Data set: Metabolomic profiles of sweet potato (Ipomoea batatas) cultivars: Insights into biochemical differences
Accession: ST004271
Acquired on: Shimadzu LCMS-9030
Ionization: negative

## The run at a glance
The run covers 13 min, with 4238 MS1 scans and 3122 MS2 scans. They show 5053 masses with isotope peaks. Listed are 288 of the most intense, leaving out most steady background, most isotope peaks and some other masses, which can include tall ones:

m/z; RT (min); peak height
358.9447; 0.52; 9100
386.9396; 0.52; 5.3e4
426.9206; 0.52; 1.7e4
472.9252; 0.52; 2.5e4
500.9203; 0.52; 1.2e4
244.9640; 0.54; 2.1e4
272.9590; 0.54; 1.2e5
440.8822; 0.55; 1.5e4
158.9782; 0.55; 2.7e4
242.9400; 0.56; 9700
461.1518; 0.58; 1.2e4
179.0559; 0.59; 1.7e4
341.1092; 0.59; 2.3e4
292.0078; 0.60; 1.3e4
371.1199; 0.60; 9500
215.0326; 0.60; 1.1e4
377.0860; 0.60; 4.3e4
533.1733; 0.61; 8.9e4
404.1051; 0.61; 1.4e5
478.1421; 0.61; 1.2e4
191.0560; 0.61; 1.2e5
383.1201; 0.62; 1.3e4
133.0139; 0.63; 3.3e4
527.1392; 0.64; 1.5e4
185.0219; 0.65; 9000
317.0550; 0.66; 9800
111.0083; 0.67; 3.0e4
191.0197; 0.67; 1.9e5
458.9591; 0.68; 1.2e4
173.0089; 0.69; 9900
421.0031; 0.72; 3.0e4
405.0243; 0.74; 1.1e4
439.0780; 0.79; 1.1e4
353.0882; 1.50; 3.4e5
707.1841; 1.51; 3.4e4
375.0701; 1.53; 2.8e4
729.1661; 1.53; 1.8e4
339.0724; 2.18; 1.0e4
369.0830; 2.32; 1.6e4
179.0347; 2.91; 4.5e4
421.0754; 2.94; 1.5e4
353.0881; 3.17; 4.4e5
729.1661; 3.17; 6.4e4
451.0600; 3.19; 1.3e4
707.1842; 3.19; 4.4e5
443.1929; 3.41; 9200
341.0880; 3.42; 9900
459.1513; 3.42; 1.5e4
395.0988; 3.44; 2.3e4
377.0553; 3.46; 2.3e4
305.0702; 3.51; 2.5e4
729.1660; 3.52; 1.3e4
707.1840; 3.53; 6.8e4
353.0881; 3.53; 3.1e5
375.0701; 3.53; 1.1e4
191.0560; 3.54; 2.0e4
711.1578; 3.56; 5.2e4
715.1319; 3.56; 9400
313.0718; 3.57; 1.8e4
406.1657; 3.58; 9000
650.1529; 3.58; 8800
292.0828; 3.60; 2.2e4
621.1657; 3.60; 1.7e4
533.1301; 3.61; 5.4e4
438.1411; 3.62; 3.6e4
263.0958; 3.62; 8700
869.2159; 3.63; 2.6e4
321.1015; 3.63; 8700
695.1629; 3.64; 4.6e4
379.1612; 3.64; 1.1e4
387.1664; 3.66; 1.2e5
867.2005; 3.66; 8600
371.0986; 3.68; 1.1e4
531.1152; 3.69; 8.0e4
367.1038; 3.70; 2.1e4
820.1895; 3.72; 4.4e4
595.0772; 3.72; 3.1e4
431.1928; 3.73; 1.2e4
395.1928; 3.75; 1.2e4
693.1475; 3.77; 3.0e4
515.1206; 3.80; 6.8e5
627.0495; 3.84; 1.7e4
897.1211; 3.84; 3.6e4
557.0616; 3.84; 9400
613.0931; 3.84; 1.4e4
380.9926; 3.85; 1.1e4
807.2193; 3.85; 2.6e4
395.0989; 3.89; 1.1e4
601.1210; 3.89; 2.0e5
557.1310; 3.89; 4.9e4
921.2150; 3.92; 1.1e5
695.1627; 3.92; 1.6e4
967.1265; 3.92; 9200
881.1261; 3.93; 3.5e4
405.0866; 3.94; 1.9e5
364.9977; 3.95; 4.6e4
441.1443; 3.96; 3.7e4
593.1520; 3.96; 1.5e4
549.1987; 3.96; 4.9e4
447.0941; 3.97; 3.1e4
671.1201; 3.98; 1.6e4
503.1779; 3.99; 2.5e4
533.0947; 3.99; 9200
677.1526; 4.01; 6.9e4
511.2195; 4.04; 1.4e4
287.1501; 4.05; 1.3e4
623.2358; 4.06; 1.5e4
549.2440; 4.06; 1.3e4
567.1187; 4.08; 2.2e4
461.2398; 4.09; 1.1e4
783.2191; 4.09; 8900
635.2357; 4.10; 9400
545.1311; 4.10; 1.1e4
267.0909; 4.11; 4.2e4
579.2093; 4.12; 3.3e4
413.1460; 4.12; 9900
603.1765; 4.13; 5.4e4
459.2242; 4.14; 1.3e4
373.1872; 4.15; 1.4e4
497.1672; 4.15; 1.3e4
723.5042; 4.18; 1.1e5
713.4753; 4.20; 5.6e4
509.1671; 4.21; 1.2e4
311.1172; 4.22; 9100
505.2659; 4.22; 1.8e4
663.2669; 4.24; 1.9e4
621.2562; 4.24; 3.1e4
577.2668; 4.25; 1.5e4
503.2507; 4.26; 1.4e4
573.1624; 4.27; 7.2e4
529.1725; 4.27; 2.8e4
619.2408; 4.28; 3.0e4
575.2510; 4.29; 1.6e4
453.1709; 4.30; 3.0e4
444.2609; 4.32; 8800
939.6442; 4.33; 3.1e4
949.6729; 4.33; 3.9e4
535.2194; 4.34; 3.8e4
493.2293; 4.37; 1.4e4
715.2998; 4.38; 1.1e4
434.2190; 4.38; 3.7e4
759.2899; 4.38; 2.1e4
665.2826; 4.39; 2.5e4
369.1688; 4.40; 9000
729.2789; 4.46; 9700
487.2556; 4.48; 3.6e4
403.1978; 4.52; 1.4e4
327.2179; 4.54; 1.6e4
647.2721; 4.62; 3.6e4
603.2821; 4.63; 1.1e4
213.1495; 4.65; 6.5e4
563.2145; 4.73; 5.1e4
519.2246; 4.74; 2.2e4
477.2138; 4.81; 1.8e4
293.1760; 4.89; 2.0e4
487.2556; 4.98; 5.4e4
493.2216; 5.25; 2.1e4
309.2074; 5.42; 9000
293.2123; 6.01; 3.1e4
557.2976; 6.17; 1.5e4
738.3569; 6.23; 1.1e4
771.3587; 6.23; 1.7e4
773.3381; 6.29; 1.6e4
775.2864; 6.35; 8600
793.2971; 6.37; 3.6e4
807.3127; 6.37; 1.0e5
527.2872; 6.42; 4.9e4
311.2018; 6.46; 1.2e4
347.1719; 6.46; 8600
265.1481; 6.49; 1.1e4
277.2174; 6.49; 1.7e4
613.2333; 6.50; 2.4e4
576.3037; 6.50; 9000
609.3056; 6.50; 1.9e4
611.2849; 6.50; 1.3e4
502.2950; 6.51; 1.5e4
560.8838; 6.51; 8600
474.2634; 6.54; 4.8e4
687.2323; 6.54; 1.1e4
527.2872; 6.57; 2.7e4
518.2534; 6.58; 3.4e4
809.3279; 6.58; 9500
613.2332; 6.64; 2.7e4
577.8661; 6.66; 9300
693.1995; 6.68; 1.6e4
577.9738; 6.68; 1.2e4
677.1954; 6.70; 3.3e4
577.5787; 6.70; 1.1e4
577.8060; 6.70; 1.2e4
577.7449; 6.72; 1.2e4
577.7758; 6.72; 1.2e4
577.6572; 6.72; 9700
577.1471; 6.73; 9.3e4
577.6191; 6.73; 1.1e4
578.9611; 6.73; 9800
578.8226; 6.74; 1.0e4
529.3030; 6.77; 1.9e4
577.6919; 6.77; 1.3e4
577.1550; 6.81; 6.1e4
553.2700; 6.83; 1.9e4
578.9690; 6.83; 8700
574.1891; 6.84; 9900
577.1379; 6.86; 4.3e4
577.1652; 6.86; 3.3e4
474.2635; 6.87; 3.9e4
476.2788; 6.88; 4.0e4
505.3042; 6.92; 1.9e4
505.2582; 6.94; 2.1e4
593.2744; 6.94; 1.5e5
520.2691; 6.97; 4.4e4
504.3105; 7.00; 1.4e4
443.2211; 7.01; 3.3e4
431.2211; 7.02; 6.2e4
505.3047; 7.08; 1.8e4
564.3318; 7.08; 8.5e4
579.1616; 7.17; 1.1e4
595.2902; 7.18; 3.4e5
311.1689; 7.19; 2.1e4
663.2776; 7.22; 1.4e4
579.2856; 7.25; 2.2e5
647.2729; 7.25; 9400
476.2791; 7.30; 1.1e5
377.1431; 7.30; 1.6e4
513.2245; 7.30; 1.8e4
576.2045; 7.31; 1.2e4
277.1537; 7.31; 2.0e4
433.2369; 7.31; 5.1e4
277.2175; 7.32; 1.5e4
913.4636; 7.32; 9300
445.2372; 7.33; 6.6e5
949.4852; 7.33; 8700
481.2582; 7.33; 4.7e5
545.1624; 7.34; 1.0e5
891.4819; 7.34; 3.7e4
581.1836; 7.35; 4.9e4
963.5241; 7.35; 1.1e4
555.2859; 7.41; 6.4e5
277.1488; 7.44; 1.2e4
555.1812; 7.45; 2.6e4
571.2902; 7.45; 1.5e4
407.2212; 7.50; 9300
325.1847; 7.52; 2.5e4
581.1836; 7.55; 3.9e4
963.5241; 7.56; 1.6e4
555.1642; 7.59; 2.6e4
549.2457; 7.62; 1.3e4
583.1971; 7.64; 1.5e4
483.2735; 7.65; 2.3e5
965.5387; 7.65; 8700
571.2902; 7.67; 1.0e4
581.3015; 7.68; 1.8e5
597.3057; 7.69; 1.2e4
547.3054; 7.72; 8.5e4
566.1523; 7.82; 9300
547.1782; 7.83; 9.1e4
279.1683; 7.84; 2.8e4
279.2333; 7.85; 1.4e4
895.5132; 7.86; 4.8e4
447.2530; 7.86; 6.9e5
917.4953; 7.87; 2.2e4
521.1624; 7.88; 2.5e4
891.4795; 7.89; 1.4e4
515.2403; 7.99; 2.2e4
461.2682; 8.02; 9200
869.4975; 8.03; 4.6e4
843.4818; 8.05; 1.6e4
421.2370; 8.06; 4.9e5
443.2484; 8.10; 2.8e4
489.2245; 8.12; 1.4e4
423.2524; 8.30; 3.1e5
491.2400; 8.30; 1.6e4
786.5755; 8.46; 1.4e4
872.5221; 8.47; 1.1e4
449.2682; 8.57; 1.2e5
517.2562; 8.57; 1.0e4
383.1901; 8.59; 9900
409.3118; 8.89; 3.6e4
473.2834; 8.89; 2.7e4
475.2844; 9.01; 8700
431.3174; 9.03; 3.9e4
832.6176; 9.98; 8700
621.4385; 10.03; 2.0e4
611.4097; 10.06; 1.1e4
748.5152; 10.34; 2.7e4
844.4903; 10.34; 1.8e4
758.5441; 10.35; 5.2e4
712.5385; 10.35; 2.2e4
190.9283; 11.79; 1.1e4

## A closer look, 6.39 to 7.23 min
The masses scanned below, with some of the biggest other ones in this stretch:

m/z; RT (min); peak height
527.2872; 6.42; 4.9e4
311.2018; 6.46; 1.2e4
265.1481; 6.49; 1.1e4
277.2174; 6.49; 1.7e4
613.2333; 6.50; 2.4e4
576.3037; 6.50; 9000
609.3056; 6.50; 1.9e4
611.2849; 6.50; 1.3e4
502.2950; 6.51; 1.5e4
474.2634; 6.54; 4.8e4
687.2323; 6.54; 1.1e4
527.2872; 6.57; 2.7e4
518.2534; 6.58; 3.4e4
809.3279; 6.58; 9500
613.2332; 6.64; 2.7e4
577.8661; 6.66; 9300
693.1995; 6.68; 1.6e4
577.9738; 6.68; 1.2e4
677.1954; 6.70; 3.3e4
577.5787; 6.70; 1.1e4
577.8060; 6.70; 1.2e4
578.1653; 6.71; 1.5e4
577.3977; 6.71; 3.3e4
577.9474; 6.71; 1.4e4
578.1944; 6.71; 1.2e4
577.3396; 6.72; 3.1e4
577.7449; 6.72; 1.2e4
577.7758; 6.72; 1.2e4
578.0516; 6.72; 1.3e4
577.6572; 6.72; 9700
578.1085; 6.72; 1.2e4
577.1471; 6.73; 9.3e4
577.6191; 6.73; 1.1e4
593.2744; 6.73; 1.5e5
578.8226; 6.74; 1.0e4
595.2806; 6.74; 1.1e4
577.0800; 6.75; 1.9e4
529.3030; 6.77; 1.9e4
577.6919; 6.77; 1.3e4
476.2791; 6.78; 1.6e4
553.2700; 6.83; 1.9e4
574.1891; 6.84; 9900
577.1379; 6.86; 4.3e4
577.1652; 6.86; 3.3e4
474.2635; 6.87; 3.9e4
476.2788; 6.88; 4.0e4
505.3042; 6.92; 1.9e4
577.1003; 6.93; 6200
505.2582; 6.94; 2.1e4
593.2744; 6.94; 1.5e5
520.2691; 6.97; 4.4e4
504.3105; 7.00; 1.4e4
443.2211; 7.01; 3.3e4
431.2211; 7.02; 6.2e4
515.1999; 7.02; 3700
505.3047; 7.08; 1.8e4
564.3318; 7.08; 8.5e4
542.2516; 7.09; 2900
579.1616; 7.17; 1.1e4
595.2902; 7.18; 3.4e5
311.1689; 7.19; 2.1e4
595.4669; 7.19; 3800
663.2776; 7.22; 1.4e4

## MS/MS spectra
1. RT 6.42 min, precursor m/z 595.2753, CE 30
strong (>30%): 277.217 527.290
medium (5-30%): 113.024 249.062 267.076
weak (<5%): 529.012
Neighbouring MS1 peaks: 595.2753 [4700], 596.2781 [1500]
Best ion formula, uncertain: C28H44NaO12-. This ion alone may not settle the call.

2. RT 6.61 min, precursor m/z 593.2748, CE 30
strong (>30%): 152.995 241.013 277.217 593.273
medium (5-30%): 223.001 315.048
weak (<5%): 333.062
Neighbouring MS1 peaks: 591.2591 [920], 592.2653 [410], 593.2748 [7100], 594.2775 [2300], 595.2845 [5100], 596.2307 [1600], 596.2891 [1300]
[M-H]- of LPI 18:3, C27H47O12P (rule-based lipid annotation).
Peak formulas, by exact mass:
- 152.995 C3H6O5P-
- 223.001 C6H8O7P-
- 277.217 C18H29O2-
- 315.048 C9H16O10P-
- 593.273 C27H46O12P- precursor

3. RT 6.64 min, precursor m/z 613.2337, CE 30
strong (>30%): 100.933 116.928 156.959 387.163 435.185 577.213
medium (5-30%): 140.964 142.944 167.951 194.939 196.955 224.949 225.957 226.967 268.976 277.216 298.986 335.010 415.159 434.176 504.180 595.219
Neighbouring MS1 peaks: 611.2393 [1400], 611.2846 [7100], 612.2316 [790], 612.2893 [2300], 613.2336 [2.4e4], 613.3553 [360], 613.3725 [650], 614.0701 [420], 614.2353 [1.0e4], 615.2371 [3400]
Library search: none. No confident formula. Precursor loses H2O to 595.219, 2 H2O to 577.213.

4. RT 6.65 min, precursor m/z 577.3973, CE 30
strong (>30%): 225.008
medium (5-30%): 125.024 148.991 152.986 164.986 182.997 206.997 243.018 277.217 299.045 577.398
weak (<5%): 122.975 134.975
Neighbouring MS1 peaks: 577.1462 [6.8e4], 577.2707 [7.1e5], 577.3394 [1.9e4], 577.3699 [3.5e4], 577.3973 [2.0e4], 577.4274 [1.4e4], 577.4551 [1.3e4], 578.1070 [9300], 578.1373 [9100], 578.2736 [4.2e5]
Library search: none. Tentative formulas, best first: C24H58N4O9P-, score 0.27. The spectrum may be mixed.

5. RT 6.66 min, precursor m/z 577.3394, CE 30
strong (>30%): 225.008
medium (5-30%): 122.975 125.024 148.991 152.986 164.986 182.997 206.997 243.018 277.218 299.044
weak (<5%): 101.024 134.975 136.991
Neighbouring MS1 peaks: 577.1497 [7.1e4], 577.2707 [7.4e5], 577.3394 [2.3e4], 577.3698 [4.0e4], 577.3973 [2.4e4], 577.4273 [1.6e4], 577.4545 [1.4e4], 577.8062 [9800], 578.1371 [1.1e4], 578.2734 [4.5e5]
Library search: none. Tentative formulas, best first: C29H53O9S-, score 0.17. The spectrum may be mixed.

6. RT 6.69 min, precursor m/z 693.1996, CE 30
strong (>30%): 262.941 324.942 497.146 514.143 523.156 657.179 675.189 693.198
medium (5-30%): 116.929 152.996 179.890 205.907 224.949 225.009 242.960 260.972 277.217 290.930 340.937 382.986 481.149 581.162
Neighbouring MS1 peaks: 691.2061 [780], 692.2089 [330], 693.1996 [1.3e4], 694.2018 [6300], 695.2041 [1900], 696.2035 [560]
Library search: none. No confident formula. Precursor loses H2O to 675.189, 2 H2O to 657.179.

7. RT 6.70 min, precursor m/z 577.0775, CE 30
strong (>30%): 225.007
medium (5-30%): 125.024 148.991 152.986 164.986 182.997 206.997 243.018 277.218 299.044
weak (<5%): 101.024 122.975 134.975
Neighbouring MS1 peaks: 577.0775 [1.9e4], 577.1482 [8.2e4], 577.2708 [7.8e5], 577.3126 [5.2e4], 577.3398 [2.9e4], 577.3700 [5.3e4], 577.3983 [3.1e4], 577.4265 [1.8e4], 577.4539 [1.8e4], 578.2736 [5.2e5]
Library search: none. No confident formula. The spectrum may be mixed.

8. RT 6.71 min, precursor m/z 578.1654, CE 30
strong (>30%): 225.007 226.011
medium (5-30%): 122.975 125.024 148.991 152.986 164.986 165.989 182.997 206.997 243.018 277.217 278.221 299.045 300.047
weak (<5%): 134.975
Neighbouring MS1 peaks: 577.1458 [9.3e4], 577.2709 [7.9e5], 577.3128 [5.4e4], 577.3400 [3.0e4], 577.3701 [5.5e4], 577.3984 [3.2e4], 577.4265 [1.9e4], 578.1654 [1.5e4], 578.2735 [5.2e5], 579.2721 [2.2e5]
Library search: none. No confident formula. The spectrum may be mixed.

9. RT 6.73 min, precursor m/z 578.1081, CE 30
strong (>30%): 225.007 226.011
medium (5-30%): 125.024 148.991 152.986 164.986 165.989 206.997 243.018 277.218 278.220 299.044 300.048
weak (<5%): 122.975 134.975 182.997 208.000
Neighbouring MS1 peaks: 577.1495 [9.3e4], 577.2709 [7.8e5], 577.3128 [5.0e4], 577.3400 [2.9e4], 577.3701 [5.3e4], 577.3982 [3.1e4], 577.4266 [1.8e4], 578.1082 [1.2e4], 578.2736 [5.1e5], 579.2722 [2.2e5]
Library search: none. Tentative formulas, best first: C24H24N3O12S-, score 0.08. The spectrum may be mixed.

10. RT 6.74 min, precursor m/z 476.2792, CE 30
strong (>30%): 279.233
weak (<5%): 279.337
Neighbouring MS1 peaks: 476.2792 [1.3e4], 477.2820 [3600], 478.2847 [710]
[M-H]- of LPE 18:2, C23H44NO7P (rule-based lipid annotation).
Peak formulas, by exact mass:
- 279.233 C18H31O2-

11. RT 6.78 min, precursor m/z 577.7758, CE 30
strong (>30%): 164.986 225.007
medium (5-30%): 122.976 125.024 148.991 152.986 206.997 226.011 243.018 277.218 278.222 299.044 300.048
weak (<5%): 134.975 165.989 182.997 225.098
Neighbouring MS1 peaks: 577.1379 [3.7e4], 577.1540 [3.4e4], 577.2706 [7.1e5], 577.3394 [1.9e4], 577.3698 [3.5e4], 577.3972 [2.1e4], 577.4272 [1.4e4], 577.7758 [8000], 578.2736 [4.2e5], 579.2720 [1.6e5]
Likely multiply charged ion. This ion alone may not settle the call. Confidence 0.90. The spectrum may be mixed.

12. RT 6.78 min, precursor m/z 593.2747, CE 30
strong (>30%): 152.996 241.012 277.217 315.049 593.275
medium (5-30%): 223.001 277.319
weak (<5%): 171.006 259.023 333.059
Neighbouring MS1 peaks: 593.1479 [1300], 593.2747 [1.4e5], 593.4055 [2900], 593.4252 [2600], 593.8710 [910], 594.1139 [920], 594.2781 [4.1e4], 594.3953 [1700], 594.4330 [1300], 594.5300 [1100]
Fragments are those of a lysophosphatidylinositol. Mass fits LPI 18:3, C27H47O12P, as [M-H]-.
Peak formulas, by exact mass:
- 152.996 C3H6O5P-
- 223.001 C6H8O7P-
- 241.012 C6H10O8P-
- 277.217 C18H29O2-
- 593.275 C27H46O12P- precursor

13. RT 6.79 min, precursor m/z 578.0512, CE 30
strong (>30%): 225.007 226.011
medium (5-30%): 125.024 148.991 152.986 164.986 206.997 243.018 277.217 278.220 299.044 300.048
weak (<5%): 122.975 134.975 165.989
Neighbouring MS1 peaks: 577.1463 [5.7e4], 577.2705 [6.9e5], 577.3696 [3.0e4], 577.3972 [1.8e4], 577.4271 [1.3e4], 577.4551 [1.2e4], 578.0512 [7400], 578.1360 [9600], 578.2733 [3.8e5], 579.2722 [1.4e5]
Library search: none. No confident formula. The spectrum may be mixed.

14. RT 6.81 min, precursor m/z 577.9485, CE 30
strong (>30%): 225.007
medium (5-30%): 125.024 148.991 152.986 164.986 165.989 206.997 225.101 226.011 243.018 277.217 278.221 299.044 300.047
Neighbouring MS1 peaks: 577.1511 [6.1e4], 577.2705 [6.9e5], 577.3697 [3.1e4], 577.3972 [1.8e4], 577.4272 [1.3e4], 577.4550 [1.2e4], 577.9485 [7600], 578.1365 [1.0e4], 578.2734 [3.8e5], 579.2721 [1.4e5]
Likely multiply charged ion. This ion alone may not settle the call. Confidence 0.90. The spectrum may be mixed.

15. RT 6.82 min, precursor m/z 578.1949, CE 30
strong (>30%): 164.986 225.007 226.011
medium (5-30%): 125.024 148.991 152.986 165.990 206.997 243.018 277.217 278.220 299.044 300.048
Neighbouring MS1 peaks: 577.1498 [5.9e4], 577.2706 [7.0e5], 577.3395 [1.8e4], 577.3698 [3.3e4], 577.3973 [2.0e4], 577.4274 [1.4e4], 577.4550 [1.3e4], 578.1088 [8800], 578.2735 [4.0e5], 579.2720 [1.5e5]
Likely multiply charged ion. This ion alone may not settle the call. Confidence 0.90. The spectrum may be mixed.

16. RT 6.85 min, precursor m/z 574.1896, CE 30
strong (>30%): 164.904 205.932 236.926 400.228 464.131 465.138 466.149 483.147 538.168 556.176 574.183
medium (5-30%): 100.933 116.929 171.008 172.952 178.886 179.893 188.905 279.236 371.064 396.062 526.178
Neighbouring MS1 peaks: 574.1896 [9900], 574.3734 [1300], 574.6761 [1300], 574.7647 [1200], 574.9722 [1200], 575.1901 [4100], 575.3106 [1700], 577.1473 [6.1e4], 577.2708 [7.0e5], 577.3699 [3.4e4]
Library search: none. No confident formula. Precursor loses H2O to 556.176, 2 H2O to 538.168. The spectrum may be mixed.

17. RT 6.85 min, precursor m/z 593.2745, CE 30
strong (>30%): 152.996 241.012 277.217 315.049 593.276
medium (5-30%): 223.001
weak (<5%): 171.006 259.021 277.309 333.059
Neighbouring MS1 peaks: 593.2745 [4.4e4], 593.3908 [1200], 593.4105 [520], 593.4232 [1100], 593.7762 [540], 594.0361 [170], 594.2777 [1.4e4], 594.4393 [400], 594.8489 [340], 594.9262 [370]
Level 3: LPI 18:3 | C27H47O12P | [M-H]-. Double-bond position and branching are not determined.
Peak formulas, by exact mass:
- 152.996 C3H6O5P-
- 171.006 C3H8O6P-
- 223.001 C6H8O7P-
- 241.012 C6H10O8P-
- 277.217 C18H29O2-
- 593.276 C27H46O12P- precursor

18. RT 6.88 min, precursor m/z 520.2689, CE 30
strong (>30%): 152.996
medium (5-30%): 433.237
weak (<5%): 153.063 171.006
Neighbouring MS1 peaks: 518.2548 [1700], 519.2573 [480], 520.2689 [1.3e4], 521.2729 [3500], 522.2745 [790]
Ion formula C24H43NO9P-; adduct and structure open. Confidence 1.00. Class: Glycerophospholipids.
Peak formulas, by exact mass:
- 152.996 C3H6O5P-
- 171.006 C3H8O6P-
- 433.237 C21H38O7P- loss of C3H5NO2

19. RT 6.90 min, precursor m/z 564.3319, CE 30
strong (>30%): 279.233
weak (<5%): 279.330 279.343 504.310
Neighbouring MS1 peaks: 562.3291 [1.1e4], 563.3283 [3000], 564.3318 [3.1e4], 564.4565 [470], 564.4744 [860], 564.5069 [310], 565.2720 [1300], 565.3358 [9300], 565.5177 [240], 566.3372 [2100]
Level 3: LPC 18:2 | C26H50NO7P | [M+HCOO]-.
Peak formulas, by exact mass:
- 279.233 C18H31O2-
- 504.310 C25H47NO7P- loss of C2H4O2

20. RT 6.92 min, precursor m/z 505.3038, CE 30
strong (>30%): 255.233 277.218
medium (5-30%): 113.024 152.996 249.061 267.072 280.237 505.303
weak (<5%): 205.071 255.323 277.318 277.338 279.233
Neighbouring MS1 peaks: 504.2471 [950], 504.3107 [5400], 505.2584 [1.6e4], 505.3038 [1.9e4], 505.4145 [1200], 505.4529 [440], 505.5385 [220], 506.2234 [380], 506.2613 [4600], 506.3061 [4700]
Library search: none. Tentative formulas, best first: C26H41N4O6-, score 0.13. Small ions: 113.024 C5H5O3-.

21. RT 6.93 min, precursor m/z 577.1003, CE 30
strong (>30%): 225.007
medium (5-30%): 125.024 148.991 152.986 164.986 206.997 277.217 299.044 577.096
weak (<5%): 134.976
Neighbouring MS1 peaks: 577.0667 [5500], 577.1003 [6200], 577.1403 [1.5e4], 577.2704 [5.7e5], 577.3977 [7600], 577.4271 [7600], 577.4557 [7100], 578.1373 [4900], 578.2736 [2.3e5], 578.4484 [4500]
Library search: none. Tentative formulas, best first: C26H25O13S-, score 0.11. The spectrum may be mixed.

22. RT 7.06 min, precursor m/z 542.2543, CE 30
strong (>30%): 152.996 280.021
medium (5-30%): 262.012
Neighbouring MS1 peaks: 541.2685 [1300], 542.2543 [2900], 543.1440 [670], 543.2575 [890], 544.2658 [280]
Tentatively the lipid LPS 20:5 (C26H42NO9P, [M-H]-). Confidence 0.67.
Peak formulas, by exact mass:
- 152.996 C3H6O5P-
- 262.012 C8H9NO7P-

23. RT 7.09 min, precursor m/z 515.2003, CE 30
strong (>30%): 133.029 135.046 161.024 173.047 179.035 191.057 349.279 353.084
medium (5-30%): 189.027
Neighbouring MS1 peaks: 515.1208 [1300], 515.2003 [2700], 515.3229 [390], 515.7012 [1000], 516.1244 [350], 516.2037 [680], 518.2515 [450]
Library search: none. Tentative formulas, best first: C21H31N4O11-, score 0.14.

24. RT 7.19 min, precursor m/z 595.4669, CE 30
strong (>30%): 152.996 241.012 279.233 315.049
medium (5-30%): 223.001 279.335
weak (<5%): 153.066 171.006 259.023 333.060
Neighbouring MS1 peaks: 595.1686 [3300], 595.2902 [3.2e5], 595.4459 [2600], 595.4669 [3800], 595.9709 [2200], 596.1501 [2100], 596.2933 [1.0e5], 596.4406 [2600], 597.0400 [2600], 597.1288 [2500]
Likely multiply charged ion. This ion alone may not settle the call. Confidence 0.90. The spectrum may be mixed.

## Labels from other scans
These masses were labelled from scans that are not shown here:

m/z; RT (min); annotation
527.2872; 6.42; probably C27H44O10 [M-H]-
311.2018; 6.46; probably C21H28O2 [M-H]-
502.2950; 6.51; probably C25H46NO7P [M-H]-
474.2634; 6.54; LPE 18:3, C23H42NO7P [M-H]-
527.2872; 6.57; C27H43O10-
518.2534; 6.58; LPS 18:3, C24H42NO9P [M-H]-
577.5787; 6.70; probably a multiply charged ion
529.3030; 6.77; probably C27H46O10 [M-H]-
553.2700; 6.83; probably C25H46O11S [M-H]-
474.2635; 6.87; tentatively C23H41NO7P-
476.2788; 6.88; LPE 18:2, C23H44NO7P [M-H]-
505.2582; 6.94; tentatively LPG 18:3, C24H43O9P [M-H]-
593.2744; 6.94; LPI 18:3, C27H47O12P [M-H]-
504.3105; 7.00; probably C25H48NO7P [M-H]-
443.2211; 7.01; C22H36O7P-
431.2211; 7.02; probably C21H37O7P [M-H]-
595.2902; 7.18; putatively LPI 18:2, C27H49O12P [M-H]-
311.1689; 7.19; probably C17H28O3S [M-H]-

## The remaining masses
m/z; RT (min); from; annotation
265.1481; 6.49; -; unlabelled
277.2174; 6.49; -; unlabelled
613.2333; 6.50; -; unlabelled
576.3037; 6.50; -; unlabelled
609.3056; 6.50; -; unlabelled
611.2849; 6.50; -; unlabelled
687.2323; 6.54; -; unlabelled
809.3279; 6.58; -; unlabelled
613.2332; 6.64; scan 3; unlabelled
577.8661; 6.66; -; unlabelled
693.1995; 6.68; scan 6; unlabelled
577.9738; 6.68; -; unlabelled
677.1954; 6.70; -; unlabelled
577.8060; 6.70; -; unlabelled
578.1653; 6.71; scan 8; unlabelled
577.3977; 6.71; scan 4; unlabelled
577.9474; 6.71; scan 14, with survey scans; probably an isotope peak of 577.4546
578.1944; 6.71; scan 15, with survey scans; probably an isotope peak of 577.6919
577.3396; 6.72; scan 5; unlabelled
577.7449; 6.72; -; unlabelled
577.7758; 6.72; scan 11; probably a multiply charged ion
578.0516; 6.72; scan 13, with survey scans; probably an isotope peak of 577.7159
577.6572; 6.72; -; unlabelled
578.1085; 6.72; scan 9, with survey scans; probably an isotope peak of 577.7758
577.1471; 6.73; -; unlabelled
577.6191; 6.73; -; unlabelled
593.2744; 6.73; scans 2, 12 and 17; LPI 18:3, C27H47O12P [M-H]-
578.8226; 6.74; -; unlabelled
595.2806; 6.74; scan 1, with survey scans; probably an isotope peak of 593.2744, and not the ion that its scan alone suggests
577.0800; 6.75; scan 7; unlabelled
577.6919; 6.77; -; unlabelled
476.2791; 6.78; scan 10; LPE 18:2, C23H44NO7P [M-H]-
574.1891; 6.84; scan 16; unlabelled
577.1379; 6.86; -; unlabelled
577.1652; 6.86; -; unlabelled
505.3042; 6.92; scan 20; unlabelled
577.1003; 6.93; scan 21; unlabelled
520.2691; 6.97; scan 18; C24H43NO9P-
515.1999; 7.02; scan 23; unlabelled
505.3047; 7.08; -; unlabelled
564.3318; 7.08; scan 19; LPC 18:2, C26H50NO7P [M+HCOO]-
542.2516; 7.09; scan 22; tentatively LPS 20:5, C26H42NO9P [M-H]-
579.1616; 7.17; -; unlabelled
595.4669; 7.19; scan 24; probably a multiply charged ion
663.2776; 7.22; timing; probably [M-H+HCOONa]- of the molecule that gives 595.2902 (putatively LPI 18:2)

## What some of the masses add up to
- At 7.18 min, 2 masses probably come from one molecule, putatively LPI 18:2 (C27H49O12P): 595.2902 [M-H]- and 663.2776 [M-H+HCOONa]-.